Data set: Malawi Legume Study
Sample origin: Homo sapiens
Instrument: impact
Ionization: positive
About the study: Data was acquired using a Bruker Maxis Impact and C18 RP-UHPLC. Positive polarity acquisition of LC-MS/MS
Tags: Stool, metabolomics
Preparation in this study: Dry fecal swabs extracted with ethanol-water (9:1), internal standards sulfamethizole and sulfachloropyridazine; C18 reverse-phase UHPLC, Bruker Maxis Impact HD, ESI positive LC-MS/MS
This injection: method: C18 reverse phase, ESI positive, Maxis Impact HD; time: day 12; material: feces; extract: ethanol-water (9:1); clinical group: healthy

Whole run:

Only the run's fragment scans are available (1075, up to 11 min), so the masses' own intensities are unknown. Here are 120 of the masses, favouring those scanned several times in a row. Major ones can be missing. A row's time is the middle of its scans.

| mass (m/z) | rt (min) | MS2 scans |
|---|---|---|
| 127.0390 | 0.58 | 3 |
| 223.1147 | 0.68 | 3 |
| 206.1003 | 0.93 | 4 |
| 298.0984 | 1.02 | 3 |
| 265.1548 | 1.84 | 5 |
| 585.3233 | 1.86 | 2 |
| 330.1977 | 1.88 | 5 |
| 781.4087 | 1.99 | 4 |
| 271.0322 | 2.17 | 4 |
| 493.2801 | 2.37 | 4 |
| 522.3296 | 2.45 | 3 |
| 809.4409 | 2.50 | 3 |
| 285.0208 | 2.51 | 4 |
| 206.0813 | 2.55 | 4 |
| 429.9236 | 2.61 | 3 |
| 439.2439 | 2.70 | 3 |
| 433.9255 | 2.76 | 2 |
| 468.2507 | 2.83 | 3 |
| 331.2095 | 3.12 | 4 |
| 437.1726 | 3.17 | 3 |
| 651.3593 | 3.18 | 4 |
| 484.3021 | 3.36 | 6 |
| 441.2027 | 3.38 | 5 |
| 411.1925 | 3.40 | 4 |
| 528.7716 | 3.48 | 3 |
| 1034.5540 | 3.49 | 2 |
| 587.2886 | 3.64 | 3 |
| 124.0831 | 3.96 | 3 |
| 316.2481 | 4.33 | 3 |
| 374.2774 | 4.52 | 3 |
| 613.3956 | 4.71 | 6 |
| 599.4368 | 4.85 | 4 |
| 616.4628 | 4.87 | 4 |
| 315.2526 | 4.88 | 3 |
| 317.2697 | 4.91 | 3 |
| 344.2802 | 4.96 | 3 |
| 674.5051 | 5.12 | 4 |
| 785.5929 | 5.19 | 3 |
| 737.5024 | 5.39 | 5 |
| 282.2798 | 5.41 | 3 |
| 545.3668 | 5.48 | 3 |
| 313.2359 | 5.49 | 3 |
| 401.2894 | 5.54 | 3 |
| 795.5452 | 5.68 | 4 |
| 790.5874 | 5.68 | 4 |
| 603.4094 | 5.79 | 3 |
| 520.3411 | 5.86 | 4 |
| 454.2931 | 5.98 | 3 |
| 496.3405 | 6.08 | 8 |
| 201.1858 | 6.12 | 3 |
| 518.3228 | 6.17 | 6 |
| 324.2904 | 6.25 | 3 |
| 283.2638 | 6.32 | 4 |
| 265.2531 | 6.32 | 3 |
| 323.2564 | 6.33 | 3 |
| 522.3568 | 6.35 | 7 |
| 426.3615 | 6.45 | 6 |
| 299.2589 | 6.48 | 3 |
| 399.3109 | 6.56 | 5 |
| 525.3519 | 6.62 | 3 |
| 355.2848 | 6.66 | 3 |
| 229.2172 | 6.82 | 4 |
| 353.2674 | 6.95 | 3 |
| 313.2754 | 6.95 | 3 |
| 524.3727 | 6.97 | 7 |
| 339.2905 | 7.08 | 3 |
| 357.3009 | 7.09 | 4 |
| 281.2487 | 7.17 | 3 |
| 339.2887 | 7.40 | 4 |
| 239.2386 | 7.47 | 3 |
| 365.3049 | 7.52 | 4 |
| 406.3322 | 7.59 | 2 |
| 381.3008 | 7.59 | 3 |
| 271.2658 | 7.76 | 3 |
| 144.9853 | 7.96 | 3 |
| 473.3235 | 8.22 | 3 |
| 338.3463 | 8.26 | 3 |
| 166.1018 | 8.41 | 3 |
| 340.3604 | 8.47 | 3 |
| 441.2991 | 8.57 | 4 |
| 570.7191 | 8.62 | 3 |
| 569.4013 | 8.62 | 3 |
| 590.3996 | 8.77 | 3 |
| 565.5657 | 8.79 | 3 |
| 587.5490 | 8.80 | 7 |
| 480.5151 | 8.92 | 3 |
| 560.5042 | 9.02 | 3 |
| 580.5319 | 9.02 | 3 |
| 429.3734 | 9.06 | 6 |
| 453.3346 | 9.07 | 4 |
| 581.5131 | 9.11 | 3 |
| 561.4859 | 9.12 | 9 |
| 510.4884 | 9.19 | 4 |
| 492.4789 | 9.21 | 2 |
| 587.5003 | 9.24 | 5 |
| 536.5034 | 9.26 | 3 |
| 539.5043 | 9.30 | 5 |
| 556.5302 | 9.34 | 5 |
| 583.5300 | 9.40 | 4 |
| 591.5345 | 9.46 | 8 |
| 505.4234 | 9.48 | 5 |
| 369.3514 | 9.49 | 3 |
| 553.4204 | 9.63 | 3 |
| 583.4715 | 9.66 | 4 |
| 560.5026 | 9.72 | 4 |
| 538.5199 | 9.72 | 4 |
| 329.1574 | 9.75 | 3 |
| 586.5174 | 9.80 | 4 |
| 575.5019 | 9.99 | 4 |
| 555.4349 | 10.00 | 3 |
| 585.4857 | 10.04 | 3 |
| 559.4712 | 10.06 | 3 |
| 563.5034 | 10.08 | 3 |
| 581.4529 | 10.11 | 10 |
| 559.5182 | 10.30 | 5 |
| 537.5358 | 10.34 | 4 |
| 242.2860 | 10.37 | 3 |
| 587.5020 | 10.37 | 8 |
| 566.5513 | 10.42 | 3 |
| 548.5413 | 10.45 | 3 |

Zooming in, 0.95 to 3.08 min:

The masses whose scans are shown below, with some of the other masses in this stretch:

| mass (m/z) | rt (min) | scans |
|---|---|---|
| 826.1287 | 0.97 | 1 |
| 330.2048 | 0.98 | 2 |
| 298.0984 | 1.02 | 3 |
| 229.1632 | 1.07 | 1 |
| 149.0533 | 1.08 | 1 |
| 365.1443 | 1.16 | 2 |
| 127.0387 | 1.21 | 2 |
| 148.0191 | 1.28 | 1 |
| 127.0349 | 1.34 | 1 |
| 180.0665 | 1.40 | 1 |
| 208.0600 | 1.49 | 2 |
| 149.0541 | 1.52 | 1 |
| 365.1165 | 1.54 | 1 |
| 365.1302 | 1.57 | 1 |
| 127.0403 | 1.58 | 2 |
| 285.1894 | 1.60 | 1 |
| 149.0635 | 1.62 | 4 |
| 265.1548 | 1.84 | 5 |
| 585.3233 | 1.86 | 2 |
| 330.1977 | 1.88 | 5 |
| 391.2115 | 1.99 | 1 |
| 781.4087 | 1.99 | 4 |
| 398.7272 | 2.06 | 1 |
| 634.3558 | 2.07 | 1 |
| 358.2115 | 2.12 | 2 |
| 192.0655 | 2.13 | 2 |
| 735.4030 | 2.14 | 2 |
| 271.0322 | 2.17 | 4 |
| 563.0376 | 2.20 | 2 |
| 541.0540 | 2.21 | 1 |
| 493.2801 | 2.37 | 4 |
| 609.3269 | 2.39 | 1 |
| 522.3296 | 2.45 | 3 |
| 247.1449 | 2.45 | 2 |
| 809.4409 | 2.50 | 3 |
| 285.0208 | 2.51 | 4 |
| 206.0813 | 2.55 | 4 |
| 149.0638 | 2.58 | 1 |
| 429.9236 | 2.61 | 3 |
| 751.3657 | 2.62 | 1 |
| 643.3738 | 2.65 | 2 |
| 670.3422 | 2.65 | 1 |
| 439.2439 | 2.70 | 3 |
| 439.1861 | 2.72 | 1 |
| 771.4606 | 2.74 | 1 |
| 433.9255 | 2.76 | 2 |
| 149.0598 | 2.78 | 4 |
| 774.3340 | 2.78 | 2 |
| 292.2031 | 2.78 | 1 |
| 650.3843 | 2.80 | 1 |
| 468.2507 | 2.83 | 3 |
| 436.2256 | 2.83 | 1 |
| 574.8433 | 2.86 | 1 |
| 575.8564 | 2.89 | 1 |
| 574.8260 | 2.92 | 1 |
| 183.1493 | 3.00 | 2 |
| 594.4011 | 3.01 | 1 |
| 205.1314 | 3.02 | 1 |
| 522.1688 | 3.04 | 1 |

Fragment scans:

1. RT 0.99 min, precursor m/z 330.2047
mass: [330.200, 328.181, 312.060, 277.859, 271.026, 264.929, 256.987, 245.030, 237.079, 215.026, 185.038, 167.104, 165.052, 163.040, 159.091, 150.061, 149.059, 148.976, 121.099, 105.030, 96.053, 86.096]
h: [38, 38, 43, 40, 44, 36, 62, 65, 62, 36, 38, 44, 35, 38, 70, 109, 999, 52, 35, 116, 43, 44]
Ion formula probably C20H28NO3+. A better scan would help confirm this.

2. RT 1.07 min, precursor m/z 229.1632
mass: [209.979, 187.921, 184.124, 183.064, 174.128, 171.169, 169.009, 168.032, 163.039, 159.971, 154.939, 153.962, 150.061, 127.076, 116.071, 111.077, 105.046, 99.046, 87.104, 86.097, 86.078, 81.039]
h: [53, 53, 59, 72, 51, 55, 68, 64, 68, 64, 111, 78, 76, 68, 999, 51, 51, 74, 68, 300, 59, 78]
Small ions: 86.097 C5H12N+. Possible markers: 86.097 (leucine or isoleucine immonium). No confident formula. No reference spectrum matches.

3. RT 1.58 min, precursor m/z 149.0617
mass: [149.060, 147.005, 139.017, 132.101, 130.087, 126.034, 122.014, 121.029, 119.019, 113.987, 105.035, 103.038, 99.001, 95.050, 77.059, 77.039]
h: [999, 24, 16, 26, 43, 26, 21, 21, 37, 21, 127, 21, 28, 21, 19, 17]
Small ions: 95.050 C6H7O+, 77.059 C3H9O2+, 77.039 C6H5+. No confident formula. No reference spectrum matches.

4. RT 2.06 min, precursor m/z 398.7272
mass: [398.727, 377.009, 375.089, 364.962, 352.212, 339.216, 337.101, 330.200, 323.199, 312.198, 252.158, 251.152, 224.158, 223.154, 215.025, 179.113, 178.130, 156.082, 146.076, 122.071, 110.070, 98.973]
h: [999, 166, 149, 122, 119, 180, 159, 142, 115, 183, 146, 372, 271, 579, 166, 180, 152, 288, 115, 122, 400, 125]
Small ions: 156.082 C11H10N+, 122.071 C6H8N3+. No confident formula. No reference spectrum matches.

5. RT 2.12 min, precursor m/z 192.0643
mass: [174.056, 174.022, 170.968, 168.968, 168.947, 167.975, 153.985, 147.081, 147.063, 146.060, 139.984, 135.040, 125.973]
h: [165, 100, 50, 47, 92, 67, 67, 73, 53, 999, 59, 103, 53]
Tentatively (2-oxo-2,3-dihydro-1H-indol-3-yl)acetic acid, O=C(O)CC1C(O)=Nc2ccccc21 (C10H9NO3, [M+H]+). A better scan would help confirm this. (p = 0.55).
Fragment ions:
- 146.060 C9H8NO+ (CH2O2 lost)
- 174.056 C10H8NO2+ (H2O lost)
Candidates for C10H9NO3 [M+H]+, with the chance of each:
- (2-oxo-2,3-dihydro-1H-indol-3-yl)acetic acid, O=C(O)CC1C(O)=Nc2ccccc21 (55%)
- 5-hydroxyindole-3-acetic acid, O=C(O)Cc1c[nH]c2ccc(O)cc12 (4%)
- none of these (41%)

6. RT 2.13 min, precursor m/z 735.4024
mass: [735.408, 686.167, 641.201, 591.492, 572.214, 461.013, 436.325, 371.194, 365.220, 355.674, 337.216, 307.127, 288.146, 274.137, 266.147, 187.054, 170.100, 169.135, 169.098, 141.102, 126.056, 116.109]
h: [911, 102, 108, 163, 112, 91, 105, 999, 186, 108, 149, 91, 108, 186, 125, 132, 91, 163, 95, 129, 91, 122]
Small ions: 169.135 C9H17N2O+, 126.056 C6H8NO2+. No confident formula. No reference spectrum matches.

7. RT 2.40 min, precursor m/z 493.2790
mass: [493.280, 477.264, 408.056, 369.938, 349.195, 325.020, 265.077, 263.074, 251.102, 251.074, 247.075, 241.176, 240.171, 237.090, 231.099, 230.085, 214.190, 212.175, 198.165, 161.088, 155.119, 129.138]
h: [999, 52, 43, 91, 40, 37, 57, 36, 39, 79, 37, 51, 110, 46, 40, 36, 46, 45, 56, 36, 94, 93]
Ion formula probably C28H37N4O4+. A better scan would help confirm this.

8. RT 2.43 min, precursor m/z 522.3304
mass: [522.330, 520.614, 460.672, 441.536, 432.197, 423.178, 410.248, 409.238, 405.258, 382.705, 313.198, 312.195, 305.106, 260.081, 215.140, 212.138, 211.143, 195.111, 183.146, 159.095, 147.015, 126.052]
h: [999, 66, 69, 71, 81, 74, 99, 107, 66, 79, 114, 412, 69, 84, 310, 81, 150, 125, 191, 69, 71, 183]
Ion C26H44N5O6+, likely [M+H]+ of C26H43N5O6; structure open. (p = 0.93). Likely class: Polypeptides. A better scan would help confirm this.
Fragment ions:
- 215.140 C10H19N2O3+
- 260.081 C16H10N3O+
- 312.195 C20H26NO2+
- 409.238 C24H31N3O3+•
- 522.330 C26H44N5O6+ precursor
Candidates for C26H43N5O6 [M+H]+, with the chance of each:
- CCC(C)C(N)C(=O)N1CCCC1C(=O)N1CCCC1C(=O)N1CCCC1C(=O)NC(C(=O)O)C(C)C (in silico) (8%)
- CC(C)CC(N)C(=O)N1CCCC1C(=O)N1CCCC1C(=O)N1CCCC1C(=O)NC(C(=O)O)C(C)C (in silico) (7%)
- none of these (85%)

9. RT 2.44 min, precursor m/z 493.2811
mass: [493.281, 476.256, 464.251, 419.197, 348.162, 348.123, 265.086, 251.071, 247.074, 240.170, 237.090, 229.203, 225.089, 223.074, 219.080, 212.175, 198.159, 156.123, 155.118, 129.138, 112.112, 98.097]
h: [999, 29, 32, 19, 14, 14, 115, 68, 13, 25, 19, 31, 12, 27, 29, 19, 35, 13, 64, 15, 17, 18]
[M+H]+ of C28H36N4O4; a weak lead is O=C1C2c3cc(ccc3OC2c2ccc(O)cc2)C2CC(O)=NCCCN1CCCCNCCCN2 or something close to it. A better scan would help confirm this. (p = 0.51).
Fragment ions:
- 98.097 C6H12N+
- 112.112 C7H14N+
- 129.138 C7H17N2+
- 155.118 C8H15N2O+
- 212.175 C11H22N3O+
- 223.074 C13H9N3O+•
- 225.089 C13H11N3O+•
- 229.203 C11H25N4O+
- 240.170 C12H22N3O2+
- 247.074 C15H9N3O+•
- 251.071 C16H11O3+
- 265.086 C17H13O3+
- 348.123 C21H18NO4+
- 419.197 C25H27N2O4+ (C3H10N2 lost)
- 476.256 C28H34N3O4+ (NH3 lost)
- 493.281 C28H37N4O4+ precursor
Candidates for C28H36N4O4 [M+H]+, with the chance of each:
- O=C1C2c3cc(ccc3OC2c2ccc(O)cc2)C2CC(O)=NCCCN1CCCCNCCCN2 (38%)
- O=C1CC2NCCCNCCCCN(CCCN1)C(=O)C1c3c(cccc32)OC1c1ccc(O)cc1 (11%)
- O=C1CC2NCCCNCCCCN(CCCN1)C(=O)C=Cc1ccc(O)c(c1)Oc1ccc2cc1 (5%)
- none of these (46%)

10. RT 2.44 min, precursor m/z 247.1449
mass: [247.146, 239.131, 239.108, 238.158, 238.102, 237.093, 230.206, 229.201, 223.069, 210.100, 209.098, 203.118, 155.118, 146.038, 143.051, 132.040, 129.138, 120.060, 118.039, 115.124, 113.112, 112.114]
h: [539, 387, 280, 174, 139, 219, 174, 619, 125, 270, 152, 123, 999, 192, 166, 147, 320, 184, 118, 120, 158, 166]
Ion formula probably C14H19N2O2+. A better scan would help confirm this. Much of the strong signal is not assigned to this ion.

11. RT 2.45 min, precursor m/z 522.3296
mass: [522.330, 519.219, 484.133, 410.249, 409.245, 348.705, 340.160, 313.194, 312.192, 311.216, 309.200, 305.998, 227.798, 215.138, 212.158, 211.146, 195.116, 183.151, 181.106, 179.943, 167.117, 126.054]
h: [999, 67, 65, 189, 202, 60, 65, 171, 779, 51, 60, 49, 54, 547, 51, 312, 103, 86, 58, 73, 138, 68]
Ion C26H44N5O6+, likely [M+H]+ of C26H43N5O6; structure open. (p = 0.93). Likely class: Polypeptides. A better scan would help confirm this.
Fragment ions:
- 167.117 C7H13N5+•
- 183.151 C10H19N2O+
- 312.192 C15H26N3O4+
- 340.160 C14H22N5O5+
- 409.245 C20H33N4O5+
- 522.330 C26H44N5O6+ precursor
Candidates for C26H43N5O6 [M+H]+, with the chance of each:
- CCC(C)C(N)C(=O)N1CCCC1C(=O)N1CCCC1C(=O)N1CCCC1C(=O)NC(C(=O)O)C(C)C (in silico) (8%)
- CC(C)CC(N)C(=O)N1CCCC1C(=O)N1CCCC1C(=O)N1CCCC1C(=O)NC(C(=O)O)C(C)C (in silico) (7%)
- none of these (85%)

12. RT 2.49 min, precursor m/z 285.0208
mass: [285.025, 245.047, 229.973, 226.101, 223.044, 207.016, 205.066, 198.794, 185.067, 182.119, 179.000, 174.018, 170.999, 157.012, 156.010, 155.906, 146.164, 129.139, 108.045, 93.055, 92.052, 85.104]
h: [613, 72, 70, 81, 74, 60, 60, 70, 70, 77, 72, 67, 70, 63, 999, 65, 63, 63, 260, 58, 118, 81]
Candidate ion formulas, none certain: C10H10ClN4O2S+, score 0.11. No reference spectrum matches.

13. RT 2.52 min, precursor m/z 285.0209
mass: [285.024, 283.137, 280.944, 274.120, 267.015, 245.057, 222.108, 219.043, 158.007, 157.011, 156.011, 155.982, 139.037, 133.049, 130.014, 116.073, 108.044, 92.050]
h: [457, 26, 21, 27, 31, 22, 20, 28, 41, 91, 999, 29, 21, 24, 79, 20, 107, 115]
[M+H]+ of C10H9ClN4O2S, probably Sulfachloropyridazine, Nc1ccc(S(=O)(=O)Nc2ccc(Cl)nn2)cc1. (p = 0.77). Likely class: Benzene and substituted derivatives. A better scan would help confirm this.
Fragment ions:
- 92.050 C6H6N+
- 108.044 C6H6NO+
- 156.011 C6H6NO2S+
- 285.024 C10H10ClN4O2S+ precursor
Candidates for C10H9ClN4O2S [M+H]+, with the chance of each:
- Sulfachloropyridazine, Nc1ccc(S(=O)(=O)Nc2ccc(Cl)nn2)cc1 (77%)
- Sulfaclozine, Nc1ccc(S(=O)(=O)Nc2cncc(Cl)n2)cc1 (10%)
- none of these (13%)

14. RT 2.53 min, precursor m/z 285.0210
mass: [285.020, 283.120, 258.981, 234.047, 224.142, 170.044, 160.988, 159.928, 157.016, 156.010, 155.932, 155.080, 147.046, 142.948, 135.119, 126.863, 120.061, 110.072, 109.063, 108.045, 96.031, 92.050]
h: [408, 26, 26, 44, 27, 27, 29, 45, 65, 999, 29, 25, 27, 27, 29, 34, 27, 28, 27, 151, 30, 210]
[M+H]+ of C10H9ClN4O2S, probably Sulfachloropyridazine, Nc1ccc(S(=O)(=O)Nc2ccc(Cl)nn2)cc1. (p = 0.87).
Fragment ions:
- 92.050 C6H6N+
- 108.045 C6H6NO+
- 156.010 C4H4N4OS+•
- 285.020 C10H10ClN4O2S+ precursor
Candidates for C10H9ClN4O2S [M+H]+, with the chance of each:
- Sulfachloropyridazine, Nc1ccc(S(=O)(=O)Nc2ccc(Cl)nn2)cc1 (87%)
- Sulfaclozine, Nc1ccc(S(=O)(=O)Nc2cncc(Cl)n2)cc1 (4%)
- none of these (9%)

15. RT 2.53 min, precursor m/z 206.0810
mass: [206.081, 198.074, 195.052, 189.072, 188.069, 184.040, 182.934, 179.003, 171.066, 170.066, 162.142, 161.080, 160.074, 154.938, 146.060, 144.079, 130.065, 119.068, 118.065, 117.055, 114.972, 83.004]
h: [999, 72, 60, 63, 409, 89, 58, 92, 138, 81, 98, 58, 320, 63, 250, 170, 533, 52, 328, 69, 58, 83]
Composition C11H12NO3+; not identified further. A better scan would help confirm this.

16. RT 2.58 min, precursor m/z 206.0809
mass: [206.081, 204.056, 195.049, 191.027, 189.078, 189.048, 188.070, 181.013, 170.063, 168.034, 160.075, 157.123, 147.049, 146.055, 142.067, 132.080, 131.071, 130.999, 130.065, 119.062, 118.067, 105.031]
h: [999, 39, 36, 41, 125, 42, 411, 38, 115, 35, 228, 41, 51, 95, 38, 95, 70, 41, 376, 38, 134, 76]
Tentatively Indolelactic acid, O=C(O)C(O)Cc1c[nH]c2ccccc12 (C11H11NO3, [M+H]+). (p = 0.60). Likely class: Indoles and derivatives. A better scan would help confirm this.
Fragment ions:
- 130.065 C9H8N+ (C2H4O3 lost)
- 132.080 C9H10N+ (C2H2O3 lost)
- 160.075 C10H10NO+ (CH2O2 lost)
- 188.070 C11H10NO2+ (H2O lost)
- 206.081 C11H12NO3+ precursor
Candidates for C11H11NO3 [M+H]+, with the chance of each:
- Indolelactic acid, O=C(O)C(O)Cc1c[nH]c2ccccc12 (60%)
- 2-hydroxy-3-(1H-indol-6-yl)propanoic acid, O=C(O)C(O)Cc1ccc2cc[nH]c2c1 (8%)
- 2-hydroxy-3-(1H-indol-5-yl)propanoic acid, O=C(O)C(O)Cc1ccc2[nH]ccc2c1 (4%)
- none of these (28%)

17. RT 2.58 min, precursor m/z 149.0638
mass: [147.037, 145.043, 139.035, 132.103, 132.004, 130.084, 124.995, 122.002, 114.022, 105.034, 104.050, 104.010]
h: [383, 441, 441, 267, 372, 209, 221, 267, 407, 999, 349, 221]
No confident formula. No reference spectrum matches.

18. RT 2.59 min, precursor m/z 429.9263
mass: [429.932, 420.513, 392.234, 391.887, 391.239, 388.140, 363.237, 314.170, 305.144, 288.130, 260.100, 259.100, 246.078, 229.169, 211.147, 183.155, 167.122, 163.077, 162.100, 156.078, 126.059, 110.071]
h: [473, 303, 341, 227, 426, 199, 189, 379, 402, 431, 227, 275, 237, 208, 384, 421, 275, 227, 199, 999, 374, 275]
Small ions: 110.071 C5H8N3+. Possible markers: 110.071 (histidine immonium). No confident formula. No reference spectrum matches.

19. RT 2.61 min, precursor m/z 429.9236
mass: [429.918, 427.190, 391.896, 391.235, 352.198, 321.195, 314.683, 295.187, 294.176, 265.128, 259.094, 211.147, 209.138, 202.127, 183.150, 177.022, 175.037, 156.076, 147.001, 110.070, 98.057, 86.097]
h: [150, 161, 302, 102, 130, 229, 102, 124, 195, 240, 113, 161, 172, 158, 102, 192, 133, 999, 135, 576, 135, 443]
Small ions: 156.076 C6H10N3O2+, 86.097 C5H12N+. Possible markers: 86.097 (leucine or isoleucine immonium). No confident formula. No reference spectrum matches.

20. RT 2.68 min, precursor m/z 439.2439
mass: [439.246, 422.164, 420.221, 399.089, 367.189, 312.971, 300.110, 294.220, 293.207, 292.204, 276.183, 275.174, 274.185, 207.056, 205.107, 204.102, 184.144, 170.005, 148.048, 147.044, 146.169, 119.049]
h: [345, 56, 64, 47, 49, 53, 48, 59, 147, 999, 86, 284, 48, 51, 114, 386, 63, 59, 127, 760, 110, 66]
[M+H]+ of C25H31N3O4; a weak lead is Dicoumaroyl Spermidine, O=C(C=Cc1ccc(O)cc1)NCCCCNCCCNC(=O)C=Cc1ccc(O)cc1 or something close to it. The selected precursor is its M+1 isotope peak. (p = 0.52)

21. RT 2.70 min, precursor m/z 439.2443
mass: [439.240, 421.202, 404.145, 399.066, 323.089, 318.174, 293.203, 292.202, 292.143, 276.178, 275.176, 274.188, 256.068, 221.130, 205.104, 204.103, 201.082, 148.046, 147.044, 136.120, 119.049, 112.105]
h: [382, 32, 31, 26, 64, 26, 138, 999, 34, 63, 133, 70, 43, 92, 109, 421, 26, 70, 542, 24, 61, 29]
[M+H]+ of C25H31N3O4; a weak lead is Dicoumaroyl Spermidine, O=C(C=Cc1ccc(O)cc1)NCCCCNCCCNC(=O)C=Cc1ccc(O)cc1 or something close to it. The selected precursor is its M+1 isotope peak. (p = 0.63)

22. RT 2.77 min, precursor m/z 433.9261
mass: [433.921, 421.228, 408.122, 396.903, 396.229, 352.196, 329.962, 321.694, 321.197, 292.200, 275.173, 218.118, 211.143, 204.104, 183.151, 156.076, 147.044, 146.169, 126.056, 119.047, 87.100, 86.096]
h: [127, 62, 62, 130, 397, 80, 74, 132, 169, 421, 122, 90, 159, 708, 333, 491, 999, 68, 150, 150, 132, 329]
Small ions: 126.056 C6H8NO2+, 86.096 C5H12N+. Possible markers: 86.096 (leucine or isoleucine immonium). No confident formula. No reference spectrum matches.

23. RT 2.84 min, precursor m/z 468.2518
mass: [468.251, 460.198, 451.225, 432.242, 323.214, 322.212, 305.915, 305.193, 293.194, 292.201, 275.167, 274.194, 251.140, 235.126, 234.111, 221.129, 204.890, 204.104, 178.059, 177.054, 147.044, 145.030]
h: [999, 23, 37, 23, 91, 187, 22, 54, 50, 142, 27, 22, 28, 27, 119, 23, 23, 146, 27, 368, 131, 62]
[M+H]+ of C26H33N3O5; a weak lead is COc1cc(C=CC(=O)NCCCCN(CCCN)C(=O)C=Cc2ccc(O)cc2)ccc1O or something close to it. (p = 0.52). Likely class: Cinnamic acids and derivatives.
Fragment ions:
- 147.044 C9H7O2+
- 177.054 C8H7N3O2+•
- 204.104 C12H14NO2+
- 221.129 C12H17N2O2+
- 251.140 C13H19N2O3+
- 292.201 C16H26N3O2+
- 322.212 C17H28N3O3+
- 451.225 C26H31N2O5+ (NH3 lost)
- 468.251 C26H34N3O5+ precursor
Candidates for C26H33N3O5 [M+H]+, with the chance of each:
- COc1cc(C=CC(=O)NCCCCN(CCCN)C(=O)C=Cc2ccc(O)cc2)ccc1O (11%)
- COc1cc(C=CC(=O)NCCCCNCCCNC(=O)C=Cc2ccc(O)cc2)ccc1O (11%)
- COc1cc(C=CC(=O)N(CCCCN)CCCNC(=O)C=Cc2ccc(O)cc2)ccc1O (10%)
- COc1cc(C=CC(=O)NCCCNCCCCNC(=O)C=Cc2ccc(O)cc2)ccc1O (5%)
- none of these (63%)

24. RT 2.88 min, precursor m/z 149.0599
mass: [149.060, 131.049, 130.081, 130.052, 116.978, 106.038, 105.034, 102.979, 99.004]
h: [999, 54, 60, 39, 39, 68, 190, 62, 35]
Ion C9H9O2+, likely [M+H]+ of C9H8O2; structure open.

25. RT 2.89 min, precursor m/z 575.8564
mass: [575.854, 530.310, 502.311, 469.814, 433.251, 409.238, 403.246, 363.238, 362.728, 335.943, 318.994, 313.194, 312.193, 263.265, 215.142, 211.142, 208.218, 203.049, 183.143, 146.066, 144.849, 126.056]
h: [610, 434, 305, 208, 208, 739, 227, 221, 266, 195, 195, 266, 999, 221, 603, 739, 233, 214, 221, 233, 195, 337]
Small ions: 126.056 C6H8NO2+. No confident formula. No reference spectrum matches.

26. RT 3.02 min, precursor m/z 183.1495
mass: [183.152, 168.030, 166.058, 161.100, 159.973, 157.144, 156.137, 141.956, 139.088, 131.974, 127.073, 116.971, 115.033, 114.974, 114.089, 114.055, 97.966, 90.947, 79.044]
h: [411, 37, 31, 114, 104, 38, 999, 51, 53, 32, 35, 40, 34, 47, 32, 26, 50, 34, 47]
Composition C10H19N2O+; not identified further. A better scan would help confirm this.

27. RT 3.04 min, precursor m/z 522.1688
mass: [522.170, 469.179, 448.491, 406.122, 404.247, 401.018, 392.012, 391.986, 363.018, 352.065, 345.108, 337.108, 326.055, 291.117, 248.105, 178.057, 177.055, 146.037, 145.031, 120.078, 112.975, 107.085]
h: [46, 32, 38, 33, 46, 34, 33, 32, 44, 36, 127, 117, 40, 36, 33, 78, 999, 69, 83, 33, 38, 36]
Ion formula probably C25H29O12+. The selected precursor is its M+1 isotope peak. (p = 0.56)

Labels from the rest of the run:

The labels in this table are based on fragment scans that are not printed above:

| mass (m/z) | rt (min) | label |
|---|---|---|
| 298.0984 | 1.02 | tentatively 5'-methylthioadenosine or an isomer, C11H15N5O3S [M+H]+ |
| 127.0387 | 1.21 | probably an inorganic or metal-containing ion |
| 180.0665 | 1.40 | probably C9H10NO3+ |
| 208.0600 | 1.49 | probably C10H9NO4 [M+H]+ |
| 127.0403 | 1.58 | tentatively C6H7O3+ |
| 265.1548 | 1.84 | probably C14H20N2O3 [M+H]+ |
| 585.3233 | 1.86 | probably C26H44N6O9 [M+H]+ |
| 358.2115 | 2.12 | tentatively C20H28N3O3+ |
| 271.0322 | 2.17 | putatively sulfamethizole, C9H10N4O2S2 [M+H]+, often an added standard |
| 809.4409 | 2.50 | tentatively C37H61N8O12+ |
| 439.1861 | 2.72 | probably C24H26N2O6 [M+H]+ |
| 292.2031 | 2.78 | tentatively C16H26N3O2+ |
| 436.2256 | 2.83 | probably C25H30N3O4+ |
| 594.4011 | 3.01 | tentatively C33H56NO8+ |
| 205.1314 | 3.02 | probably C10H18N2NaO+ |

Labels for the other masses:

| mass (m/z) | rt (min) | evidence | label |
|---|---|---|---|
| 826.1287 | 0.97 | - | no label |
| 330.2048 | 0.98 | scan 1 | tentatively C20H28NO3+ |
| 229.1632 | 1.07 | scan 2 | no label |
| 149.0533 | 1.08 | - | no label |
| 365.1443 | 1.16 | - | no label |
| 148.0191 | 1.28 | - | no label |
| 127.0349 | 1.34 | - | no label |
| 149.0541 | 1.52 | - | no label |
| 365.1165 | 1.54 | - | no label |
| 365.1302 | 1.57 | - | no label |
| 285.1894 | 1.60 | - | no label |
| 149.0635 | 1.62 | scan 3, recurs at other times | no label (perhaps background, or a peak's tail) |
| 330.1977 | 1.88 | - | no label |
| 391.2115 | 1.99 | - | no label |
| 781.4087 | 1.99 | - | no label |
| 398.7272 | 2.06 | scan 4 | no label |
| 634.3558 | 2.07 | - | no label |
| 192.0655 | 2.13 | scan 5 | tentatively (2-oxo-2,3-dihydro-1H-indol-3-yl)acetic acid, C10H9NO3 [M+H]+ |
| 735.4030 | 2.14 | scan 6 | no label |
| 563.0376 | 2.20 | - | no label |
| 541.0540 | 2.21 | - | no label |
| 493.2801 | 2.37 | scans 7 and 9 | tentatively O=C1C2c3cc(ccc3OC2c2ccc(O)cc2)C2CC(O)=NCCCN1CCCCNCCCN2 or an isomer, C28H36N4O4 [M+H]+ |
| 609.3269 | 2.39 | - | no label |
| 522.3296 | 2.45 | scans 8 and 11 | probably C26H43N5O6 [M+H]+ |
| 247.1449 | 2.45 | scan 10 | tentatively C14H19N2O2+ (the spectrum may be mixed) |
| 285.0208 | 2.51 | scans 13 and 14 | likely Sulfachloropyridazine, C10H9ClN4O2S [M+H]+, often an added standard |
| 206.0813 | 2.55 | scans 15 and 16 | tentatively Indolelactic acid, C11H11NO3 [M+H]+ |
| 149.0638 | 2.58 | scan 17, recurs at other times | no label (perhaps background, or a peak's tail) |
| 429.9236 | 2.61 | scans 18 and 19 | no label |
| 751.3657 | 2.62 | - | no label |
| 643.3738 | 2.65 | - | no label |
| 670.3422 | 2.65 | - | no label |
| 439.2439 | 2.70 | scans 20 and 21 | perhaps an isotope peak of C25H32N3O4+ |
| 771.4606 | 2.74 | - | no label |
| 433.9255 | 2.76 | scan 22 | no label |
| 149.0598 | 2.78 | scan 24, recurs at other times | probably C9H8O2 [M+H]+ (perhaps background, or a peak's tail) |
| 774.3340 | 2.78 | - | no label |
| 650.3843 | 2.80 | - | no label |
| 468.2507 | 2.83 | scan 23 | tentatively COc1cc(C=CC(=O)NCCCCN(CCCN)C(=O)C=Cc2ccc(O)cc2)ccc1O or an isomer, C26H33N3O5 [M+H]+ |
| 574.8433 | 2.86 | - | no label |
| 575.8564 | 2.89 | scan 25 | no label |
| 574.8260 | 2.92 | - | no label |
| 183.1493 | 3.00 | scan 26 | probably C10H19N2O+ |
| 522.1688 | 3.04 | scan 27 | perhaps an isotope peak of C25H29O12+ |